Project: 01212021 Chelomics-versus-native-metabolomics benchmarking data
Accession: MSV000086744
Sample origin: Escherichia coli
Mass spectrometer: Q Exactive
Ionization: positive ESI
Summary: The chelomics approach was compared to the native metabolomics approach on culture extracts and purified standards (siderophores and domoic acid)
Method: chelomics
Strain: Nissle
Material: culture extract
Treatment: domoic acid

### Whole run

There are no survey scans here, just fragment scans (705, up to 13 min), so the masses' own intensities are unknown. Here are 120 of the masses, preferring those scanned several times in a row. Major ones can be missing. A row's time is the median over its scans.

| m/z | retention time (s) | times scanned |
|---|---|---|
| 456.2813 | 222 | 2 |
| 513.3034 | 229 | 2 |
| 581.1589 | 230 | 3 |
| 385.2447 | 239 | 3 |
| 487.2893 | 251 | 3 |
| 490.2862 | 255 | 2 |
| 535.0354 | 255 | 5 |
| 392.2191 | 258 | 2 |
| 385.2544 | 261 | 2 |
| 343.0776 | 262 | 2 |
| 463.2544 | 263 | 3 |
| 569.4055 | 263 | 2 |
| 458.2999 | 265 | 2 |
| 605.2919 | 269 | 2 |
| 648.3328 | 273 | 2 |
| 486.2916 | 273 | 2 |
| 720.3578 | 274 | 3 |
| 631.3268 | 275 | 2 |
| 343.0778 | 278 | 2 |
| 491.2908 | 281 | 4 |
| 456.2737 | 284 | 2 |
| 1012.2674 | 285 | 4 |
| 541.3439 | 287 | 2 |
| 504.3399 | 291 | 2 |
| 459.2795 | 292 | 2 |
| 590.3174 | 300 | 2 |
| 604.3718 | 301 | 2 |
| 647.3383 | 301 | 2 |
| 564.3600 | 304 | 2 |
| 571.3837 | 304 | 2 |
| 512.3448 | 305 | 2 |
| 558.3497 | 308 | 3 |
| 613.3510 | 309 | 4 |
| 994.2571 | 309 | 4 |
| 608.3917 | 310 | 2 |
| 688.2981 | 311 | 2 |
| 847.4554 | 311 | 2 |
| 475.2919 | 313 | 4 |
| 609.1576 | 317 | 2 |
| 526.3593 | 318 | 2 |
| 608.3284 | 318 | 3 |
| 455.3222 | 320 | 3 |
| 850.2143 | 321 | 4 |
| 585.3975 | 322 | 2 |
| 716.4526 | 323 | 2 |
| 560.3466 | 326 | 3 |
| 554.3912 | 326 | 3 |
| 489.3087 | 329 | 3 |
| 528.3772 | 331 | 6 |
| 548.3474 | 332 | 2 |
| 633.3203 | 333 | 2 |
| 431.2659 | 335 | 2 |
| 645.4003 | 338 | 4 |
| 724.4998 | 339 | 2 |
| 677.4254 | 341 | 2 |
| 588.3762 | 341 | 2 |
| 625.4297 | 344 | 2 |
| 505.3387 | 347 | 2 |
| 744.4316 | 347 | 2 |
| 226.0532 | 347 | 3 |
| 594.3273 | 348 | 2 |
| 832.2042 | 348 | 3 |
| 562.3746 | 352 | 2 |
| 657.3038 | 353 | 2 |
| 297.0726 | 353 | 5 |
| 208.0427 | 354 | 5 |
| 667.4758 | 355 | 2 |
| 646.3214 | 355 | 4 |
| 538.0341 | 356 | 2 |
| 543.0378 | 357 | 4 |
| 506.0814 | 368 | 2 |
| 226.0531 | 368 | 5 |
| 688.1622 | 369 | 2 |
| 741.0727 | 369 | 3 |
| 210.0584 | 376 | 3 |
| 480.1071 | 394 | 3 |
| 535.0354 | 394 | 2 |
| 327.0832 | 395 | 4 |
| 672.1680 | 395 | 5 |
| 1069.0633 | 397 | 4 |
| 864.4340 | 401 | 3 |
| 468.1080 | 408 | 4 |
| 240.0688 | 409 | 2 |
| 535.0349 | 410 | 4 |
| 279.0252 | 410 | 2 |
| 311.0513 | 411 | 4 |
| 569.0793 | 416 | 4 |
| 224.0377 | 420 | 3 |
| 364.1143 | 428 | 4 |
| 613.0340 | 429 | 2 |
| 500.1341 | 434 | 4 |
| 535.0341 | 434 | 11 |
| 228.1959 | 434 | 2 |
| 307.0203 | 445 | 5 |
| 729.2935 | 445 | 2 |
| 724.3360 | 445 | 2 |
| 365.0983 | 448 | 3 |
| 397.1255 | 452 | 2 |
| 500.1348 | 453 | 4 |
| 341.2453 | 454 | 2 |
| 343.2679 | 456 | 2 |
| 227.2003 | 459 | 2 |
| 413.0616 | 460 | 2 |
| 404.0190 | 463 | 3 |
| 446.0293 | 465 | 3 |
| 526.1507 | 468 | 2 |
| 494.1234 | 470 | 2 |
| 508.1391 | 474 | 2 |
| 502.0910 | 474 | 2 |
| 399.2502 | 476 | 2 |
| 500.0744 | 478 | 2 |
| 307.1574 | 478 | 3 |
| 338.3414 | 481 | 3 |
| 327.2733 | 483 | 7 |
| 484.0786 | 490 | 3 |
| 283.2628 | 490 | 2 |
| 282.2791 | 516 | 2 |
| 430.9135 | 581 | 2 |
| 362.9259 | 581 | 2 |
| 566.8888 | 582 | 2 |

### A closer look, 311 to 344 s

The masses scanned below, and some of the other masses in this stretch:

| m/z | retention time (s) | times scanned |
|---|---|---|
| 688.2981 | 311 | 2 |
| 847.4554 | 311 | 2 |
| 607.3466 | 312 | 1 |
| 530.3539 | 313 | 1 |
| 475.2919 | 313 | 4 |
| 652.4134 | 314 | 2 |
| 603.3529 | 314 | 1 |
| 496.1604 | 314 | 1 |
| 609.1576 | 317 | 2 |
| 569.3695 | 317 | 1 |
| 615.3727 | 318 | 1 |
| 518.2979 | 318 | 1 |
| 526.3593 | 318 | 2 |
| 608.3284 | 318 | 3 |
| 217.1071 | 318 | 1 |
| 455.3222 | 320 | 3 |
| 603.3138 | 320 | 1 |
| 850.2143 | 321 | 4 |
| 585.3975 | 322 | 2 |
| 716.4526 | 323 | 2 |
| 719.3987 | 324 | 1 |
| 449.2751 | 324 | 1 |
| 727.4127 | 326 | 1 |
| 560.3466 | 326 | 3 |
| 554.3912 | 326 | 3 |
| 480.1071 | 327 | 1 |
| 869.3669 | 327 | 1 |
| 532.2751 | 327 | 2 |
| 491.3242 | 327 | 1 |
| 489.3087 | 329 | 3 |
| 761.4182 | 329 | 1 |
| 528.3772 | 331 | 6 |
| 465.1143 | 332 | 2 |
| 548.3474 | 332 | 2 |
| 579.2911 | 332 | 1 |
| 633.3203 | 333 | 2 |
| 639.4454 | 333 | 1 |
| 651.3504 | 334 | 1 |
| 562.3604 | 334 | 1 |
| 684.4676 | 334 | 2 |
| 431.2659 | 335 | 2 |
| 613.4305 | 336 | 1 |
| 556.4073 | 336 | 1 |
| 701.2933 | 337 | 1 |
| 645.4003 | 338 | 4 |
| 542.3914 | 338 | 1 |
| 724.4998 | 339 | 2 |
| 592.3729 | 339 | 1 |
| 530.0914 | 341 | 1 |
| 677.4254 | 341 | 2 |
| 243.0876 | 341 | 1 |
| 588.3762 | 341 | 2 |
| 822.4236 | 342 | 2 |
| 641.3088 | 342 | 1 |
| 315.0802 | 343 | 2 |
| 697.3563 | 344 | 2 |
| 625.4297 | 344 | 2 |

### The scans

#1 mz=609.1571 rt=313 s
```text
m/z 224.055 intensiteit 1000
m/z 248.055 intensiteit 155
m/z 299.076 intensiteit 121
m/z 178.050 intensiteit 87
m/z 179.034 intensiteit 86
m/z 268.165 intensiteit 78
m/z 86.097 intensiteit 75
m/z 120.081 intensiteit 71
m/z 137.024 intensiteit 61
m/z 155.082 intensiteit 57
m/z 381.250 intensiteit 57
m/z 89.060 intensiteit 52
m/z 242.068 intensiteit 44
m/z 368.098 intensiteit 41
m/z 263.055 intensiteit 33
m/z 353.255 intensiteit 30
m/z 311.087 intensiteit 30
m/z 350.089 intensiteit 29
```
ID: Ion C26H29N2O15+, likely [M+H]+ of C26H28N2O15; structure open. Confidence 0.88.
Assigned peaks:
368.098: C16H18NO9+
299.076: C13H15O8+
248.055: C12H10NO5+
242.068: C10H12NO6+
224.055: C10H10NO5+
179.034: C9H7O4+
178.050: C9H8NO3+
155.082: C7H11N2O2+
137.024: C7H5O3+
120.081: C8H10N+
89.060: C4H9O2+
86.097: C5H12N+
Chance of each structure:
9% O=C(NC1COC(=O)C(NC(=O)c2cc(C3OC(CO)C(O)C(O)C3O)cc(O)c2O)COC1=O)c1cccc(O)c1O as [M+H]+ (in silico)
8% O=C(NC(COC(=O)C(CO)NC(=O)c1cc(C2OC(CO)C(O)C(O)C2O)cc(O)c1O)C(=O)O)c1cccc(O)c1O as [M+H-H2O]+
4% O=C(NC(COC(=O)C(CO)NC(=O)c1cccc(O)c1O)C(=O)O)c1cc(C2OC(CO)C(O)C(O)C2O)cc(O)c1O as [M+H-H2O]+
79% none of these

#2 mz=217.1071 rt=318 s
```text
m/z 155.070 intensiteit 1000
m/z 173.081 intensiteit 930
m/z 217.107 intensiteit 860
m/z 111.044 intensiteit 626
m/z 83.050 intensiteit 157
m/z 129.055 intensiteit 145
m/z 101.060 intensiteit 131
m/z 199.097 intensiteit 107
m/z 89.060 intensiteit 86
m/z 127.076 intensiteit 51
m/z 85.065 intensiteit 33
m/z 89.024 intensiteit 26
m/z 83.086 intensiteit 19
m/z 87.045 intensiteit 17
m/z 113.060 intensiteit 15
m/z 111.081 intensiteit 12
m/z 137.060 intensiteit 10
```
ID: Tentatively Lactone G (AA-DEG), O=C1CCCCC(=O)OCCOCCO1 (C10H16O5, [M+H]+). Confidence 0.62.
Assigned peaks:
217.107: C10H17O5+ precursor
199.097: C10H15O4+ (loss of H2O)
173.081: C8H13O4+ (loss of C2H4O)
155.070: C8H11O3+ (loss of C2H6O2)
129.055: C6H9O3+ (loss of C4H8O2)
127.076: C7H11O2+ (loss of C3H6O3)
111.044: C6H7O2+
101.060: C5H9O2+
89.060: C4H9O2+
83.050: C5H7O+
Chance of each structure for C10H16O5 [M+H]+:
62% Lactone G (AA-DEG), O=C1CCCCC(=O)OCCOCCO1
38% none of these

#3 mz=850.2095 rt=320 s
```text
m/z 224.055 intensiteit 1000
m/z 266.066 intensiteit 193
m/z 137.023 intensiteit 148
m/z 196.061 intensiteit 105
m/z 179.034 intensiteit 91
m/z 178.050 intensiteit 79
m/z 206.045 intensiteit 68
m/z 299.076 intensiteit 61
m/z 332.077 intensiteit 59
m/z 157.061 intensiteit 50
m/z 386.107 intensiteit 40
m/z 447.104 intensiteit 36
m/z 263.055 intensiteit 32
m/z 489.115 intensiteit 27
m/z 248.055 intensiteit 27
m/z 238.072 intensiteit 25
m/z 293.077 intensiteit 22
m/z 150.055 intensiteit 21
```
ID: [M+H]+ of C36H39N3O21; a weak lead is O=C(NC(COC(=O)C(COC(=O)C(CO)NC(=O)c1cccc(O)c1O)NC(=O)c1cccc(O)c1O)C(=O)O)c1cc(C2OC(CO)C(O)C(O)C2O)cc(O)c1O or something close to it. Confidence 0.52. Likely class: Peptidomimetics.
Assigned peaks:
332.077: C16H14NO7+
299.076: C13H15O8+
266.066: C12H12NO6+
224.055: C10H10NO5+
206.045: C10H8NO4+
196.061: C9H10NO4+
179.034: C9H7O4+
178.050: C9H8NO3+
157.061: C6H9N2O3+
137.023: C7H5O3+
Chance of each structure for C36H39N3O21 [M+H]+:
18% O=C(NC(COC(=O)C(COC(=O)C(CO)NC(=O)c1cccc(O)c1O)NC(=O)c1cccc(O)c1O)C(=O)O)c1cc(C2OC(CO)C(O)C(O)C2O)cc(O)c1O
82% none of these

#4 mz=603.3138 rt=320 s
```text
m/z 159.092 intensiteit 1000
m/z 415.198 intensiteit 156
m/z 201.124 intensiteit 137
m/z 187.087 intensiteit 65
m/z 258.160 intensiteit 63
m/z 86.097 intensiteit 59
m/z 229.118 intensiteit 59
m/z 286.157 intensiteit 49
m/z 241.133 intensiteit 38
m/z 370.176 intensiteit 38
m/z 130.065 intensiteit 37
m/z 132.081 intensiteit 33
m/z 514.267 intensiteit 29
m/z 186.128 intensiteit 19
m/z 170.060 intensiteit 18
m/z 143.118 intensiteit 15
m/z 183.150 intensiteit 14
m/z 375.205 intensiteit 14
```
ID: Best ion formula, uncertain: C29H43N6O8+. Confidence 0.58.
Assigned peaks:
415.198: C21H27N4O5+
286.157: C16H20N3O2+
258.160: C15H20N3O+
229.118: C10H17N2O4+
201.124: C9H17N2O3+
187.087: C11H11N2O+
159.092: C10H11N2+
86.097: C5H12N+

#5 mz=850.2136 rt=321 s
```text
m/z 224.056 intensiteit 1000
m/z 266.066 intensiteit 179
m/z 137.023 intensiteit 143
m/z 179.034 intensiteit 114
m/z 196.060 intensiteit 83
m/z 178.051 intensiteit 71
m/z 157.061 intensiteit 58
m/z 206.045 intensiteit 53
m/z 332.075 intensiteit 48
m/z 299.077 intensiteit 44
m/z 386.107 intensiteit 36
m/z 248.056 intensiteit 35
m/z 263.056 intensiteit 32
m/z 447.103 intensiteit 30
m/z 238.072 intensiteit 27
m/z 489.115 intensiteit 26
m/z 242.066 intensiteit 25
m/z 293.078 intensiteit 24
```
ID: [M+H]+ of C36H39N3O21; a weak lead is O=C(NC(COC(=O)C(COC(=O)C(CO)NC(=O)c1cccc(O)c1O)NC(=O)c1cccc(O)c1O)C(=O)O)c1cc(C2OC(CO)C(O)C(O)C2O)cc(O)c1O or something close to it. Confidence 0.52. Likely class: Peptidomimetics.
Assigned peaks:
332.075: C16H14NO7+
299.077: C13H15O8+
266.066: C12H12NO6+
224.056: C10H10NO5+
206.045: C10H8NO4+
196.060: C9H10NO4+
179.034: C9H7O4+
178.051: C9H8NO3+
157.061: C6H9N2O3+
137.023: C7H5O3+
Chance of each structure for C36H39N3O21 [M+H]+:
18% O=C(NC(COC(=O)C(COC(=O)C(CO)NC(=O)c1cccc(O)c1O)NC(=O)c1cccc(O)c1O)C(=O)O)c1cc(C2OC(CO)C(O)C(O)C2O)cc(O)c1O
82% none of these

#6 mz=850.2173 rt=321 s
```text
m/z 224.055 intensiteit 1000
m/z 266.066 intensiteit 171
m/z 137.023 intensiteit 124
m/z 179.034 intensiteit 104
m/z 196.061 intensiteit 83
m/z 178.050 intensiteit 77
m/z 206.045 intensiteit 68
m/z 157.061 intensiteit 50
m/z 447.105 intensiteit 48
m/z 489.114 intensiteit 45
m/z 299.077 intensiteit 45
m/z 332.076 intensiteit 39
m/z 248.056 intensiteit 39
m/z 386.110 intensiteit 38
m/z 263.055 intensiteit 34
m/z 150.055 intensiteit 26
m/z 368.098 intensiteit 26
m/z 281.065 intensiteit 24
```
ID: [M+H]+ of C36H39N3O21; a weak lead is O=C(NC(COC(=O)C(COC(=O)C(CO)NC(=O)c1cccc(O)c1O)NC(=O)c1cccc(O)c1O)C(=O)O)c1cc(C2OC(CO)C(O)C(O)C2O)cc(O)c1O or something close to it. Confidence 0.52. Likely class: Peptidomimetics.
Assigned peaks:
489.114: C22H21N2O11+
447.105: C20H19N2O10+
299.077: C13H15O8+
266.066: C12H12NO6+
224.055: C10H10NO5+
206.045: C10H8NO4+
196.061: C9H10NO4+
179.034: C9H7O4+
178.050: C9H8NO3+
157.061: C6H9N2O3+
137.023: C7H5O3+
Chance of each structure for C36H39N3O21 [M+H]+:
18% O=C(NC(COC(=O)C(COC(=O)C(CO)NC(=O)c1cccc(O)c1O)NC(=O)c1cccc(O)c1O)C(=O)O)c1cc(C2OC(CO)C(O)C(O)C2O)cc(O)c1O
82% none of these

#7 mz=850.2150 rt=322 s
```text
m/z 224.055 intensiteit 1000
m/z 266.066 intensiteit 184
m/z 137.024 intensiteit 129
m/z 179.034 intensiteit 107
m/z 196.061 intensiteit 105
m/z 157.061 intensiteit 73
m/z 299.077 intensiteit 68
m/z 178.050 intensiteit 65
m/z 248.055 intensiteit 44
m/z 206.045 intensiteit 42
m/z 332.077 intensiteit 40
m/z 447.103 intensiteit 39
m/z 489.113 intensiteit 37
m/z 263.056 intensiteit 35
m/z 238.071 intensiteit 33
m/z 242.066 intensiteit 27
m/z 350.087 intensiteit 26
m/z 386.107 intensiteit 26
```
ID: [M+H]+ of C36H39N3O21; a weak lead is O=C(NC(COC(=O)C(COC(=O)C(CO)NC(=O)c1cccc(O)c1O)NC(=O)c1cccc(O)c1O)C(=O)O)c1cc(C2OC(CO)C(O)C(O)C2O)cc(O)c1O or something close to it. Confidence 0.52. Likely class: Peptidomimetics.
Assigned peaks:
332.077: C16H14NO7+
299.077: C13H15O8+
266.066: C12H12NO6+
248.055: C12H10NO5+
224.055: C10H10NO5+
206.045: C10H8NO4+
196.061: C9H10NO4+
179.034: C9H7O4+
178.050: C9H8NO3+
157.061: C6H9N2O3+
137.024: C7H5O3+
Chance of each structure for C36H39N3O21 [M+H]+:
18% O=C(NC(COC(=O)C(COC(=O)C(CO)NC(=O)c1cccc(O)c1O)NC(=O)c1cccc(O)c1O)C(=O)O)c1cc(C2OC(CO)C(O)C(O)C2O)cc(O)c1O
82% none of these

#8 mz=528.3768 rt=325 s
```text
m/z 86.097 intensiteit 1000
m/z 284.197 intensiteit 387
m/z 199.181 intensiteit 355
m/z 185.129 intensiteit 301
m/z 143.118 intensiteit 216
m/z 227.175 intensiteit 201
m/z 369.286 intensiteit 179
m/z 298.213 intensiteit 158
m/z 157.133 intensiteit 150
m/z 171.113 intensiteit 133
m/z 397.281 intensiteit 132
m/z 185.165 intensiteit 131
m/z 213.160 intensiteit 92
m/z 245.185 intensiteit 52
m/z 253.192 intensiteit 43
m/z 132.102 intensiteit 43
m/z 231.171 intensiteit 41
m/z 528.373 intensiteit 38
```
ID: [M+H]+ of C26H49N5O6; a weak lead is CC(C)CC(N)C(=O)NC(C(=O)NC(C)C(=O)NC(CC(C)C)C(=O)NC(CC(C)C)C(=O)O)C(C)C or something close to it. Confidence 0.51.
Assigned peaks:
528.373: C26H50N5O6+ precursor
397.281: C20H37N4O4+
369.286: C19H37N4O3+
298.213: C15H28N3O3+
284.197: C14H26N3O3+
253.192: C14H25N2O2+
231.171: C11H23N2O3+
227.175: C12H23N2O2+
213.160: C11H21N2O2+
199.181: C11H23N2O+
185.165: C10H21N2O+
185.129: C9H17N2O2+
171.113: C8H15N2O2+
157.133: C8H17N2O+
143.118: C7H15N2O+
132.102: C6H14NO2+
86.097: C5H12N+

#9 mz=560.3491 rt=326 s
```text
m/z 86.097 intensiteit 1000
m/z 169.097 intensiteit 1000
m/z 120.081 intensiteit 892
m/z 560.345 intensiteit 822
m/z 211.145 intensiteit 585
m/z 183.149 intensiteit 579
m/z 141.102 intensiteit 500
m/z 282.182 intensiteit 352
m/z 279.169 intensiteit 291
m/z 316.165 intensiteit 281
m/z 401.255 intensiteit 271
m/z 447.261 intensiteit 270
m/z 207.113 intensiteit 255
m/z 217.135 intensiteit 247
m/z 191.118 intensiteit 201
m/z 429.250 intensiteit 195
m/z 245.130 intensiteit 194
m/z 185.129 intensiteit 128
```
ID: Fragments with one fitting formula: 120.081 C8H10N+, 86.097 C5H12N+. Possible markers: 120.081 (phenylalanine immonium), 86.097 (leucine or isoleucine immonium). No formula scored well. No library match.

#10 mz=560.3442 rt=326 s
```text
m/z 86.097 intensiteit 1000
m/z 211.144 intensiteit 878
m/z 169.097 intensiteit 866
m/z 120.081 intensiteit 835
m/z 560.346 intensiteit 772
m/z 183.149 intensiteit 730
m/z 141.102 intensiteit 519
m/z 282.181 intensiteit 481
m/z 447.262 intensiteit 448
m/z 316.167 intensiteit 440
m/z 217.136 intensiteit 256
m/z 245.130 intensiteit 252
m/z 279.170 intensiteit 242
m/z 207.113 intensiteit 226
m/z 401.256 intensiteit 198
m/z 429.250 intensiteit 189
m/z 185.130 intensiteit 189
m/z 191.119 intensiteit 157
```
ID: Ion C29H46N5O6+, likely [M+H]+ of C29H45N5O6; structure open. Confidence 0.82. Likely class: Polypeptides.
Assigned peaks:
560.346: C29H46N5O6+ precursor
447.262: C23H35N4O5+
429.250: C23H33N4O4+
401.256: C22H33N4O3+
316.167: C17H22N3O3+
282.181: C14H24N3O3+
279.170: C15H23N2O3+
245.130: C14H17N2O2+
211.144: C11H19N2O2+
207.113: C11H15N2O2+
191.119: C11H15N2O+
185.130: C9H17N2O2+
183.149: C10H19N2O+
169.097: C8H13N2O2+
141.102: C7H13N2O+
120.081: C8H10N+
86.097: C5H12N+

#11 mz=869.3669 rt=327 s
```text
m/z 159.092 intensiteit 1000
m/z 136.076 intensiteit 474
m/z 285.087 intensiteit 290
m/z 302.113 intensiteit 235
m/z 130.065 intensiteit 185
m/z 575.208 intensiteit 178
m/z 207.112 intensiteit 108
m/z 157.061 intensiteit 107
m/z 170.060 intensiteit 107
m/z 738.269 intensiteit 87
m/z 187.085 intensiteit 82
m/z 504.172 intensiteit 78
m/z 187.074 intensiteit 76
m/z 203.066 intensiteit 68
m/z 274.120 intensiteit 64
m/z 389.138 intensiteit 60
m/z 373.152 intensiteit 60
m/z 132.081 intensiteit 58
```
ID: Ion C40H53N8O14+, likely [M+H]+ of C40H52N8O14; structure open. Confidence 0.82. Likely class: Polypeptides.
Assigned peaks:
302.113: C15H16N3O4+
285.087: C15H13N2O4+
274.120: C14H16N3O3+
203.066: C7H11N2O5+
187.074: C8H7N6+
170.060: C11H8NO+
159.092: C10H11N2+
157.061: C6H9N2O3+
136.076: C8H10NO+
132.081: C9H10N+
130.065: C9H8N+

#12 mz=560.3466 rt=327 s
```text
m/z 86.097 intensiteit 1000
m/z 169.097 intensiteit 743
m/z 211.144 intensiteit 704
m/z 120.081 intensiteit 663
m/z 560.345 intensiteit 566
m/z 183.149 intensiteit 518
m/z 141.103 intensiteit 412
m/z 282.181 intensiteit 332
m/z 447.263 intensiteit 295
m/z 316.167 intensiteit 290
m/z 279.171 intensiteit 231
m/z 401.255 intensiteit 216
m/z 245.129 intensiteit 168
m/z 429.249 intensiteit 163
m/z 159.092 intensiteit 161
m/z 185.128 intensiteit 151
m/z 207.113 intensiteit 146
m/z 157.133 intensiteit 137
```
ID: Ion C29H46N5O6+, likely [M+H]+ of C29H45N5O6; structure open. Confidence 0.82. Likely class: Polypeptides.
Assigned peaks:
560.345: C29H46N5O6+ precursor
447.263: C23H35N4O5+
429.249: C23H33N4O4+
401.255: C22H33N4O3+
316.167: C17H22N3O3+
282.181: C14H24N3O3+
279.171: C15H23N2O3+
245.129: C14H17N2O2+
211.144: C11H19N2O2+
207.113: C11H15N2O2+
185.128: C9H17N2O2+
183.149: C10H19N2O+
169.097: C8H13N2O2+
159.092: C10H11N2+
157.133: C8H17N2O+
141.103: C7H13N2O+
120.081: C8H10N+
86.097: C5H12N+

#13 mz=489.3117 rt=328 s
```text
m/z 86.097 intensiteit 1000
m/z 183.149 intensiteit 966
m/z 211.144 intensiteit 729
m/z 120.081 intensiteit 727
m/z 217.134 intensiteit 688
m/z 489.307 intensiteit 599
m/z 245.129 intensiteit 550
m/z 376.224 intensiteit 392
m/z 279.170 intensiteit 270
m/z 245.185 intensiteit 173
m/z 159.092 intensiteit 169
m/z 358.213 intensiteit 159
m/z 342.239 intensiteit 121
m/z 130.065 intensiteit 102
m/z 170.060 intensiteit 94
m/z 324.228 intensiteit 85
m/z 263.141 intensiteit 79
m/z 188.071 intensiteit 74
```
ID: Fragments with one fitting formula: 159.092 C10H11N2+, 130.065 C9H8N+, 120.081 C8H10N+, 86.097 C5H12N+. Possible markers: 159.092 (tryptophan immonium), 120.081 (phenylalanine immonium), 86.097 (leucine or isoleucine immonium). No formula scored well. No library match.

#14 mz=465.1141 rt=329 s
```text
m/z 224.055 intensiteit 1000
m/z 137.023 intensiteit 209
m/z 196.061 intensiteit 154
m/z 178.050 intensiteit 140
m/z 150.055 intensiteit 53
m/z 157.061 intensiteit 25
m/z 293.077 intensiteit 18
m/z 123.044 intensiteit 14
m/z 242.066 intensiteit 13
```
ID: Tentatively 2,3-dihydroxy-N-benzoylserine dimer, O=C(NC(COC(=O)C(CO)NC(=O)c1cccc(O)c1O)C(=O)O)c1cccc(O)c1O (C20H20N2O11, [M+H]+). Confidence 0.58.
Assigned peaks:
224.055: C10H10NO5+
196.061: C9H10NO4+
178.050: C9H8NO3+
150.055: C8H8NO2+
137.023: C7H5O3+
Chance of each structure for C20H20N2O11 [M+H]+:
58% 2,3-dihydroxy-N-benzoylserine dimer, O=C(NC(COC(=O)C(CO)NC(=O)c1cccc(O)c1O)C(=O)O)c1cccc(O)c1O
42% none of these

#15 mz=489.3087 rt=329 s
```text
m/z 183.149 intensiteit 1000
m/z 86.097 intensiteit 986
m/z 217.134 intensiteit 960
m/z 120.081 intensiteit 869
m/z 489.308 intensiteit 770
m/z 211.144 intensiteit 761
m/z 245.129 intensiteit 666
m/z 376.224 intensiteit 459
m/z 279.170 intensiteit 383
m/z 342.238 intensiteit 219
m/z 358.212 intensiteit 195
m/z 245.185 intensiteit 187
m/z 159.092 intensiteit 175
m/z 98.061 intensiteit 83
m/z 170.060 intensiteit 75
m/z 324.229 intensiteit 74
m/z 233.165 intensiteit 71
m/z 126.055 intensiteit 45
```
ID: Ion C26H41N4O5+, likely [M+H]+ of C26H40N4O5; structure open. A better scan would help confirm this. Confidence 0.78.
Assigned peaks:
489.308: C26H41N4O5+ precursor
376.224: C20H30N3O4+
358.212: C20H28N3O3+
342.238: C17H32N3O4+
324.229: C17H30N3O3+
279.170: C15H23N2O3+
245.185: C12H25N2O3+
245.129: C14H17N2O2+
233.165: C14H21N2O+
217.134: C13H17N2O+
211.144: C11H19N2O2+
183.149: C10H19N2O+
170.060: C11H8NO+
159.092: C10H11N2+
126.055: C6H8NO2+
120.081: C8H10N+
98.061: C5H8NO+
86.097: C5H12N+

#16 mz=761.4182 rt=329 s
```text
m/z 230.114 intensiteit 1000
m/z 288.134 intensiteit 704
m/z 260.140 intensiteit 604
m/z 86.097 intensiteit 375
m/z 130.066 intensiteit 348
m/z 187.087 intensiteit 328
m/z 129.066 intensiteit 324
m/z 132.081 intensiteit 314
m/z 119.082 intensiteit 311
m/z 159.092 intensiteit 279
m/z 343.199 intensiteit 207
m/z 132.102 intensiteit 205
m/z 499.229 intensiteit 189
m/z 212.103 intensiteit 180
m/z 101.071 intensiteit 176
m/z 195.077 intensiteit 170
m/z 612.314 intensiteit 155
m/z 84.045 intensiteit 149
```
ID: Ion C36H57N8O10+, likely [M+H]+ of C36H56N8O10; structure open. Confidence 0.82.
Assigned peaks:
612.314: C30H42N7O7+
288.134: C15H18N3O3+
260.140: C14H18N3O2+
230.114: C9H16N3O4+
212.103: C9H14N3O3+
195.077: C9H11N2O3+
187.087: C11H11N2O+
159.092: C10H11N2+
132.102: C6H14NO2+
132.081: C9H10N+
130.066: C9H8N+
129.066: C5H9N2O2+
119.082: C4H11N2O2+
101.071: C4H9N2O+
86.097: C5H12N+
84.045: C4H6NO+

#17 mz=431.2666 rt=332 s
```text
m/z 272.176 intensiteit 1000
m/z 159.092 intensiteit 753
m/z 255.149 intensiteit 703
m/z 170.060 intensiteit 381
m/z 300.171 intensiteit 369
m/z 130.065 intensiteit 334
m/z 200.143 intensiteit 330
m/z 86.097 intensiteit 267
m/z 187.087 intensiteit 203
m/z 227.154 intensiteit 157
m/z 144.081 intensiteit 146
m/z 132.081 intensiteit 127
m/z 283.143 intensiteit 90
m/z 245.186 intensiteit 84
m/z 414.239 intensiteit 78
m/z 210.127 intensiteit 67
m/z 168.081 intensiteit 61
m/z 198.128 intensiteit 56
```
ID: Ion C23H35N4O4+, likely [M+H]+ of C23H34N4O4; structure open. A better scan would help confirm this. Confidence 0.70.
Assigned peaks:
414.239: C23H32N3O4+ (loss of NH3)
300.171: C17H22N3O2+
272.176: C16H22N3O+
255.149: C16H19N2O+
245.186: C12H25N2O3+
227.154: C15H19N2+
210.127: C15H16N+
200.143: C14H18N+
198.128: C14H16N+
187.087: C11H11N2O+
170.060: C11H8NO+
168.081: C12H10N+
159.092: C10H11N2+
144.081: C10H10N+
132.081: C9H10N+
130.065: C9H8N+
86.097: C5H12N+
Chance of each structure for C23H34N4O4 [M+H]+:
8% CCC(C)C(NC(=O)C(N)Cc1c[nH]c2ccccc12)C(=O)NC(CC(C)C)C(=O)O
7% CCC(C)C(NC(=O)C(CC(C)C)NC(=O)C(N)Cc1c[nH]c2ccccc12)C(=O)O
6% CCC(C)C(NC(=O)C(NC(=O)C(N)Cc1c[nH]c2ccccc12)C(C)CC)C(=O)O
6% CC(C)CC(NC(=O)C(CC(C)C)NC(=O)C(N)Cc1c[nH]c2ccccc12)C(=O)O
73% none of these

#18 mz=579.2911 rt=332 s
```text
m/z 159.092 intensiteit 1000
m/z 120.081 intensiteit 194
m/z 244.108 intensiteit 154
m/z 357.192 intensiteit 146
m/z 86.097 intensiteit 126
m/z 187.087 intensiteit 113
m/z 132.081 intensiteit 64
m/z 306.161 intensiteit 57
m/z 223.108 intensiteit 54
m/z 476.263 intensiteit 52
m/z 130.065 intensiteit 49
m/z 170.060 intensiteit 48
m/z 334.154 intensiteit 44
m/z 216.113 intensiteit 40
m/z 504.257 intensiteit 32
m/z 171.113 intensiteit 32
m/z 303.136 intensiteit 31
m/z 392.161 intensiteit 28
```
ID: Ion C30H39N6O6+, likely [M+H]+ of C30H38N6O6; structure open. Confidence 0.90. Likely class: Polypeptides.
Assigned peaks:
357.192: C19H25N4O3+
306.161: C19H20N3O+
244.108: C13H14N3O2+
223.108: C11H15N2O3+
187.087: C11H11N2O+
170.060: C11H8NO+
159.092: C10H11N2+
132.081: C9H10N+
130.065: C9H8N+
120.081: C8H10N+
86.097: C5H12N+

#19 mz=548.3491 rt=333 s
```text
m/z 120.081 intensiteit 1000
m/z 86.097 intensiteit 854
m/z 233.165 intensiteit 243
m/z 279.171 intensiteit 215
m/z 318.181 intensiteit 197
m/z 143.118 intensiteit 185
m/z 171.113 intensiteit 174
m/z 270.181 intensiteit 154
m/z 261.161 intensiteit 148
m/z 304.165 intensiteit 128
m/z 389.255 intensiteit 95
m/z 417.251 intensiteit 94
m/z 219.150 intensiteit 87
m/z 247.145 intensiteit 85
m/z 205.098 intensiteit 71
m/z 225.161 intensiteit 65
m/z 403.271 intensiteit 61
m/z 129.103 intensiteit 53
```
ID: Fragments with one fitting formula: 129.103 C6H13N2O+, 120.081 C8H10N+, 86.097 C5H12N+. Possible markers: 120.081 (phenylalanine immonium), 86.097 (leucine or isoleucine immonium). No formula scored well. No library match.

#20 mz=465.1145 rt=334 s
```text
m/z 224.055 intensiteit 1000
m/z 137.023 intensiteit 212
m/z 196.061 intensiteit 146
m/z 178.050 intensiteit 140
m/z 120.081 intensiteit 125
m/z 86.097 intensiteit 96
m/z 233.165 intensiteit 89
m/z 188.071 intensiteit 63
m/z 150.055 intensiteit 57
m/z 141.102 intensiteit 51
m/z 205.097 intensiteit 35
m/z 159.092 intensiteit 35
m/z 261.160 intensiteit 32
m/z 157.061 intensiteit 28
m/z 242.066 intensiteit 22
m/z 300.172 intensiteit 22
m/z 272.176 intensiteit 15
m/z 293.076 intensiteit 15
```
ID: Tentatively 2,3-dihydroxy-N-benzoylserine dimer, O=C(NC(COC(=O)C(CO)NC(=O)c1cccc(O)c1O)C(=O)O)c1cccc(O)c1O (C20H20N2O11, [M+H]+). Confidence 0.55.
Assigned peaks:
224.055: C10H10NO5+
196.061: C9H10NO4+
188.071: C11H10NO2+
178.050: C9H8NO3+
150.055: C8H8NO2+
141.102: C7H13N2O+
137.023: C7H5O3+
120.081: C8H10N+
86.097: C5H12N+
Chance of each structure for C20H20N2O11 [M+H]+:
55% 2,3-dihydroxy-N-benzoylserine dimer, O=C(NC(COC(=O)C(CO)NC(=O)c1cccc(O)c1O)C(=O)O)c1cccc(O)c1O
45% none of these

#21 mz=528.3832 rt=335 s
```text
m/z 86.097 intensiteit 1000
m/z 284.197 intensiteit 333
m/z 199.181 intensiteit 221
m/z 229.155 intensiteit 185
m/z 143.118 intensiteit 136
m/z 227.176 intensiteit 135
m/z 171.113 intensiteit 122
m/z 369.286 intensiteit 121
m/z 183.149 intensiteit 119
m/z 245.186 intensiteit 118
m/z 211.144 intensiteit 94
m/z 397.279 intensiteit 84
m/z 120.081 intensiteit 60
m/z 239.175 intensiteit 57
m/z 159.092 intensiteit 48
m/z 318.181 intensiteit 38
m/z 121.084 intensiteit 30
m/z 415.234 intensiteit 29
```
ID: Fragments with one fitting formula: 120.081 C8H10N+, 86.097 C5H12N+. Possible markers: 86.097 (leucine or isoleucine immonium). Candidate ion formulas, none certain: C28H54N3O4S+ 0.10. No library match.

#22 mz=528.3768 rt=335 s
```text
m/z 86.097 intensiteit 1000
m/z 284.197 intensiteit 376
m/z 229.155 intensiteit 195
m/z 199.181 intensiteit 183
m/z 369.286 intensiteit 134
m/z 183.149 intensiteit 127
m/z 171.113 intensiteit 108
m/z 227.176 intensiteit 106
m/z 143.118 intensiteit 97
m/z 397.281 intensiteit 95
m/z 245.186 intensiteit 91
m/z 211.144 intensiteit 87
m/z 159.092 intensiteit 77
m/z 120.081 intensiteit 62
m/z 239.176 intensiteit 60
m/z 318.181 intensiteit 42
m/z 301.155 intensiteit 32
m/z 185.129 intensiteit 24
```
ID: Ion C26H50N5O6+, likely [M+H]+ of C26H49N5O6; structure open. A better scan would help confirm this. Confidence 0.90.
Assigned peaks:
397.281: C20H37N4O4+
369.286: C19H37N4O3+
284.197: C14H26N3O3+
245.186: C12H25N2O3+
239.176: C13H23N2O2+
229.155: C11H21N2O3+
227.176: C12H23N2O2+
211.144: C11H19N2O2+
199.181: C11H23N2O+
183.149: C10H19N2O+
171.113: C8H15N2O2+
159.092: C10H11N2+
143.118: C7H15N2O+
120.081: C8H10N+
86.097: C5H12N+

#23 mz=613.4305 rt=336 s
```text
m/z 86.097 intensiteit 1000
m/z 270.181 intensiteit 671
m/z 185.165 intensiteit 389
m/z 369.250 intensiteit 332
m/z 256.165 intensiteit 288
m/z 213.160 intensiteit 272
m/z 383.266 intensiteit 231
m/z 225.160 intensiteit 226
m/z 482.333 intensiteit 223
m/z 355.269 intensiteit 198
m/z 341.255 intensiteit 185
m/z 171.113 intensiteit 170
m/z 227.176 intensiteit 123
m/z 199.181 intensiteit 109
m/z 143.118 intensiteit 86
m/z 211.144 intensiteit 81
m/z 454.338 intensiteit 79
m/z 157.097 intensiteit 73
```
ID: Fragments with one fitting formula: 86.097 C5H12N+. Possible markers: 86.097 (leucine or isoleucine immonium). No formula scored well. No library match.

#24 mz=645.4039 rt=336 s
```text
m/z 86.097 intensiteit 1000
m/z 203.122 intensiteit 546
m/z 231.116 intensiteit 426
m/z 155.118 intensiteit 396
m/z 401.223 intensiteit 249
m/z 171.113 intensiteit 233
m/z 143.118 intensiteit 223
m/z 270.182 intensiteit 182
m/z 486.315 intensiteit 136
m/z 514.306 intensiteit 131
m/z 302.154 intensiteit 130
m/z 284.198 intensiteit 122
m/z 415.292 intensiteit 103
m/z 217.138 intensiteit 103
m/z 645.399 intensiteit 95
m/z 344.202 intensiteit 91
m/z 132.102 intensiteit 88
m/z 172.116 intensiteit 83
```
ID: Ion C30H57N6O7S+, likely [M+H]+ of C30H56N6O7S; structure open. Confidence 0.84. Likely class: Carboxylic acids and derivatives.
Assigned peaks:
645.399: C30H57N6O7S+ precursor
514.306: C24H44N5O5S+
486.315: C28H44N3O2S+
415.292: C20H39N4O5+
401.223: C18H33N4O4S+
284.198: C14H26N3O3+
270.182: C13H24N3O3+
217.138: C10H21N2OS+
203.122: C9H19N2OS+
171.113: C8H15N2O2+
155.118: C8H15N2O+
143.118: C7H15N2O+
132.102: C6H14NO2+
86.097: C5H12N+

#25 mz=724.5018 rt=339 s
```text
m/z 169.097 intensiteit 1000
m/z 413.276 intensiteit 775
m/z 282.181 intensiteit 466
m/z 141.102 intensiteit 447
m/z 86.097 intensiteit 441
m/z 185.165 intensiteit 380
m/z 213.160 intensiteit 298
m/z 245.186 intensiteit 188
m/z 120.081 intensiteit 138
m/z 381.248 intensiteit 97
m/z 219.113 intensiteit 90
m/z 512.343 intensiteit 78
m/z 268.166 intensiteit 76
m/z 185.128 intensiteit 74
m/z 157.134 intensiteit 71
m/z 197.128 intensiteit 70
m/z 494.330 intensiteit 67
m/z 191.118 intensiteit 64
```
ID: Ion C36H66N7O8+, likely [M+H]+ of C36H65N7O8; structure open. Confidence 0.82.
Assigned peaks:
494.330: C20H44N7O7+
413.276: C20H37N4O5+
282.181: C14H24N3O3+
268.166: C13H22N3O3+
245.186: C12H25N2O3+
219.113: C12H15N2O2+
213.160: C11H21N2O2+
197.128: C10H17N2O2+
191.118: C11H15N2O+
185.165: C10H21N2O+
185.128: C9H17N2O2+
169.097: C8H13N2O2+
157.134: C8H17N2O+
141.102: C7H13N2O+
120.081: C8H10N+
86.097: C5H12N+

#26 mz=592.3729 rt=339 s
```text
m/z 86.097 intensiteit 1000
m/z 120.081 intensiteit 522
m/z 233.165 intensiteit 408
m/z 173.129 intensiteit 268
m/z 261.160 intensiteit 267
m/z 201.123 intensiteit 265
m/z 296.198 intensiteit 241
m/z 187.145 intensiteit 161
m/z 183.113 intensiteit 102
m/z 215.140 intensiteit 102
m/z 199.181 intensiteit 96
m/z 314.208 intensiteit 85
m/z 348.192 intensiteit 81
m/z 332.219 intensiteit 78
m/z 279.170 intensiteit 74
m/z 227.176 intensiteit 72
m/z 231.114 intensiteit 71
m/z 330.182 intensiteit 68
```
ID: Fragments with one fitting formula: 120.081 C8H10N+, 86.097 C5H12N+. Possible markers: 120.081 (phenylalanine immonium), 86.097 (leucine or isoleucine immonium). No formula scored well. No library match.

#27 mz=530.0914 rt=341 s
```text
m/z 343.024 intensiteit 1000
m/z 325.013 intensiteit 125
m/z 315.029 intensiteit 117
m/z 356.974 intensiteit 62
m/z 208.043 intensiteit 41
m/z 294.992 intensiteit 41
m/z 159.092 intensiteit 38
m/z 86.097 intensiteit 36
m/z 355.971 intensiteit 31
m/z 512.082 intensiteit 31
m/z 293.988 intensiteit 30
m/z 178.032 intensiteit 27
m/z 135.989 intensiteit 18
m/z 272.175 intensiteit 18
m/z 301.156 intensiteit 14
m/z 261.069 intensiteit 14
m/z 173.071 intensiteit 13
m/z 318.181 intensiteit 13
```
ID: Candidate ion formulas, none certain: C16H26N3O13P2+ 0.22. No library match.

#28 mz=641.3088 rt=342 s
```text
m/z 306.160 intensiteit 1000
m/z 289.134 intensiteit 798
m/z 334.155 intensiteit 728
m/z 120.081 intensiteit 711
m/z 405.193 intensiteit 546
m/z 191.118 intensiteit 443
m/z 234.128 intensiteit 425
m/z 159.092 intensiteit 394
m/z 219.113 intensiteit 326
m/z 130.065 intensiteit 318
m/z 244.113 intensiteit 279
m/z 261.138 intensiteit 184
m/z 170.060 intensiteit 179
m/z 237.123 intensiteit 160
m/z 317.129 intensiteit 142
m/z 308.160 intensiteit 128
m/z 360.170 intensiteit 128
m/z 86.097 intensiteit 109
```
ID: Likely CC(NC(=O)C(Cc1ccccc1)NC(=O)C(C)NC(=O)C(Cc1ccccc1)NC(=O)C(N)Cc1c[nH]c2ccccc12)C(=O)O or a close isomer (C35H40N6O6, [M+H]+). Confidence 0.72. Likely class: Polypeptides.
Assigned peaks:
405.193: C23H25N4O3+
360.170: C22H22N3O2+
334.155: C20H20N3O2+
317.129: C20H17N2O2+
308.160: C15H22N3O4+
306.160: C19H20N3O+
289.134: C19H17N2O+
261.138: C18H17N2+
244.113: C18H14N+
237.123: C12H17N2O3+
234.128: C17H16N+
219.113: C12H15N2O2+
191.118: C11H15N2O+
170.060: C11H8NO+
159.092: C10H11N2+
130.065: C9H8N+
120.081: C8H10N+
86.097: C5H12N+

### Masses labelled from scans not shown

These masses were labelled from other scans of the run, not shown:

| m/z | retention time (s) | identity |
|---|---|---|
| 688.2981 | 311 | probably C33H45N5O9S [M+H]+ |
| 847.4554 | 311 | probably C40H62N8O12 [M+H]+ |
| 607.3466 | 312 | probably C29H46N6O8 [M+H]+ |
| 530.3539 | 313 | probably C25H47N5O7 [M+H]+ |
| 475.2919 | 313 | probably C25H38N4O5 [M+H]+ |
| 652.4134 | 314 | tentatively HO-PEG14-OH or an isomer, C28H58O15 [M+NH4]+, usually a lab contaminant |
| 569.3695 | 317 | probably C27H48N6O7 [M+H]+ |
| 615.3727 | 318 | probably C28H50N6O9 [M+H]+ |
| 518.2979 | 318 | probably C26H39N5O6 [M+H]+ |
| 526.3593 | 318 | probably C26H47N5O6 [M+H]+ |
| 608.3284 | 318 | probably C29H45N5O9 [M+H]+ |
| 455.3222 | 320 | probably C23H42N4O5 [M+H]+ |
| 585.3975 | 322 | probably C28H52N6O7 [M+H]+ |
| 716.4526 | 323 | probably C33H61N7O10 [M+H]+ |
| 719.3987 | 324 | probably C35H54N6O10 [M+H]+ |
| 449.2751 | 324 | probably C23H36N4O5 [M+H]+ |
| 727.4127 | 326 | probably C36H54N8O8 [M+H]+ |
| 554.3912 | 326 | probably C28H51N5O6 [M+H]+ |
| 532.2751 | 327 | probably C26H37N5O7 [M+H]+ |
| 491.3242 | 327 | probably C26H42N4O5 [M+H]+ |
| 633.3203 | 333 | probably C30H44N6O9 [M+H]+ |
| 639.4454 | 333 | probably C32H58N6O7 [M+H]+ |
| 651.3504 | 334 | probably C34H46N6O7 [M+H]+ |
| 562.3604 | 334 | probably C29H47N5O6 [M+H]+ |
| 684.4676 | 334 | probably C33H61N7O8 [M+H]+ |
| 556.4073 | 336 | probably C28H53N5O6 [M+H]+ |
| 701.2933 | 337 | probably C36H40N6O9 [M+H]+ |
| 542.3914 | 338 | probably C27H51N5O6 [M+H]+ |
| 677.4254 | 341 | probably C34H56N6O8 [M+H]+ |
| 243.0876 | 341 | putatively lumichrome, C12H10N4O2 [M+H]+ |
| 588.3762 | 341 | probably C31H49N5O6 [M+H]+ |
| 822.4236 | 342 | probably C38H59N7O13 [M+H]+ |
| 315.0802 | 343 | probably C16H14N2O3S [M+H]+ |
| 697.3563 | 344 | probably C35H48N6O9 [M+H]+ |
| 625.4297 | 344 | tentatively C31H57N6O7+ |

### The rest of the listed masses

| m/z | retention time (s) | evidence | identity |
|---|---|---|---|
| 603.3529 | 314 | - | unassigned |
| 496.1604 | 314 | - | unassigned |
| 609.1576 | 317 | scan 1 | probably C26H28N2O15 [M+H]+ |
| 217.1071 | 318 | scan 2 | tentatively Lactone G (AA-DEG), C10H16O5 [M+H]+, usually a lab contaminant |
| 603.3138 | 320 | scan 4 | tentatively C29H43N6O8+ |
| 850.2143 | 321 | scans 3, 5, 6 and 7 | tentatively O=C(NC(COC(=O)C(COC(=O)C(CO)NC(=O)c1cccc(O)c1O)NC(=O)c1cccc(O)c1O)C(=O)O)c1cc(C2OC(CO)C(O)C(O)C2O)cc(O)c1O or an isomer, C36H39N3O21 [M+H]+ |
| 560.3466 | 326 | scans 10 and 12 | probably C29H45N5O6 [M+H]+ |
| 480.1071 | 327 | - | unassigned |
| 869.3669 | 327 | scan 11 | probably C40H52N8O14 [M+H]+ |
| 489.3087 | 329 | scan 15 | probably C26H40N4O5 [M+H]+ |
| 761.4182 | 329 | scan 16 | probably C36H56N8O10 [M+H]+ |
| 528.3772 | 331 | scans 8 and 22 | tentatively CC(C)CC(N)C(=O)NC(C(=O)NC(C)C(=O)NC(CC(C)C)C(=O)NC(CC(C)C)C(=O)O)C(C)C or an isomer, C26H49N5O6 [M+H]+ |
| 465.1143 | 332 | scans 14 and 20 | tentatively 2,3-dihydroxy-N-benzoylserine dimer, C20H20N2O11 [M+H]+ |
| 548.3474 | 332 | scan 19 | unassigned |
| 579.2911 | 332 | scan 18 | probably C30H38N6O6 [M+H]+ |
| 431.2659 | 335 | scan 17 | probably C23H34N4O4 [M+H]+ |
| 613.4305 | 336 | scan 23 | unassigned |
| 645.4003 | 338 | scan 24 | probably C30H56N6O7S [M+H]+ |
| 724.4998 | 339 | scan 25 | probably C36H65N7O8 [M+H]+ |
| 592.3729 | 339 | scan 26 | unassigned |
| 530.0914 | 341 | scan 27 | unassigned |
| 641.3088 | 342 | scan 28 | likely CC(NC(=O)C(Cc1ccccc1)NC(=O)C(C)NC(=O)C(Cc1ccccc1)NC(=O)C(N)Cc1c[nH]c2ccccc12)C(=O)O or an isomer, C35H40N6O6 [M+H]+ |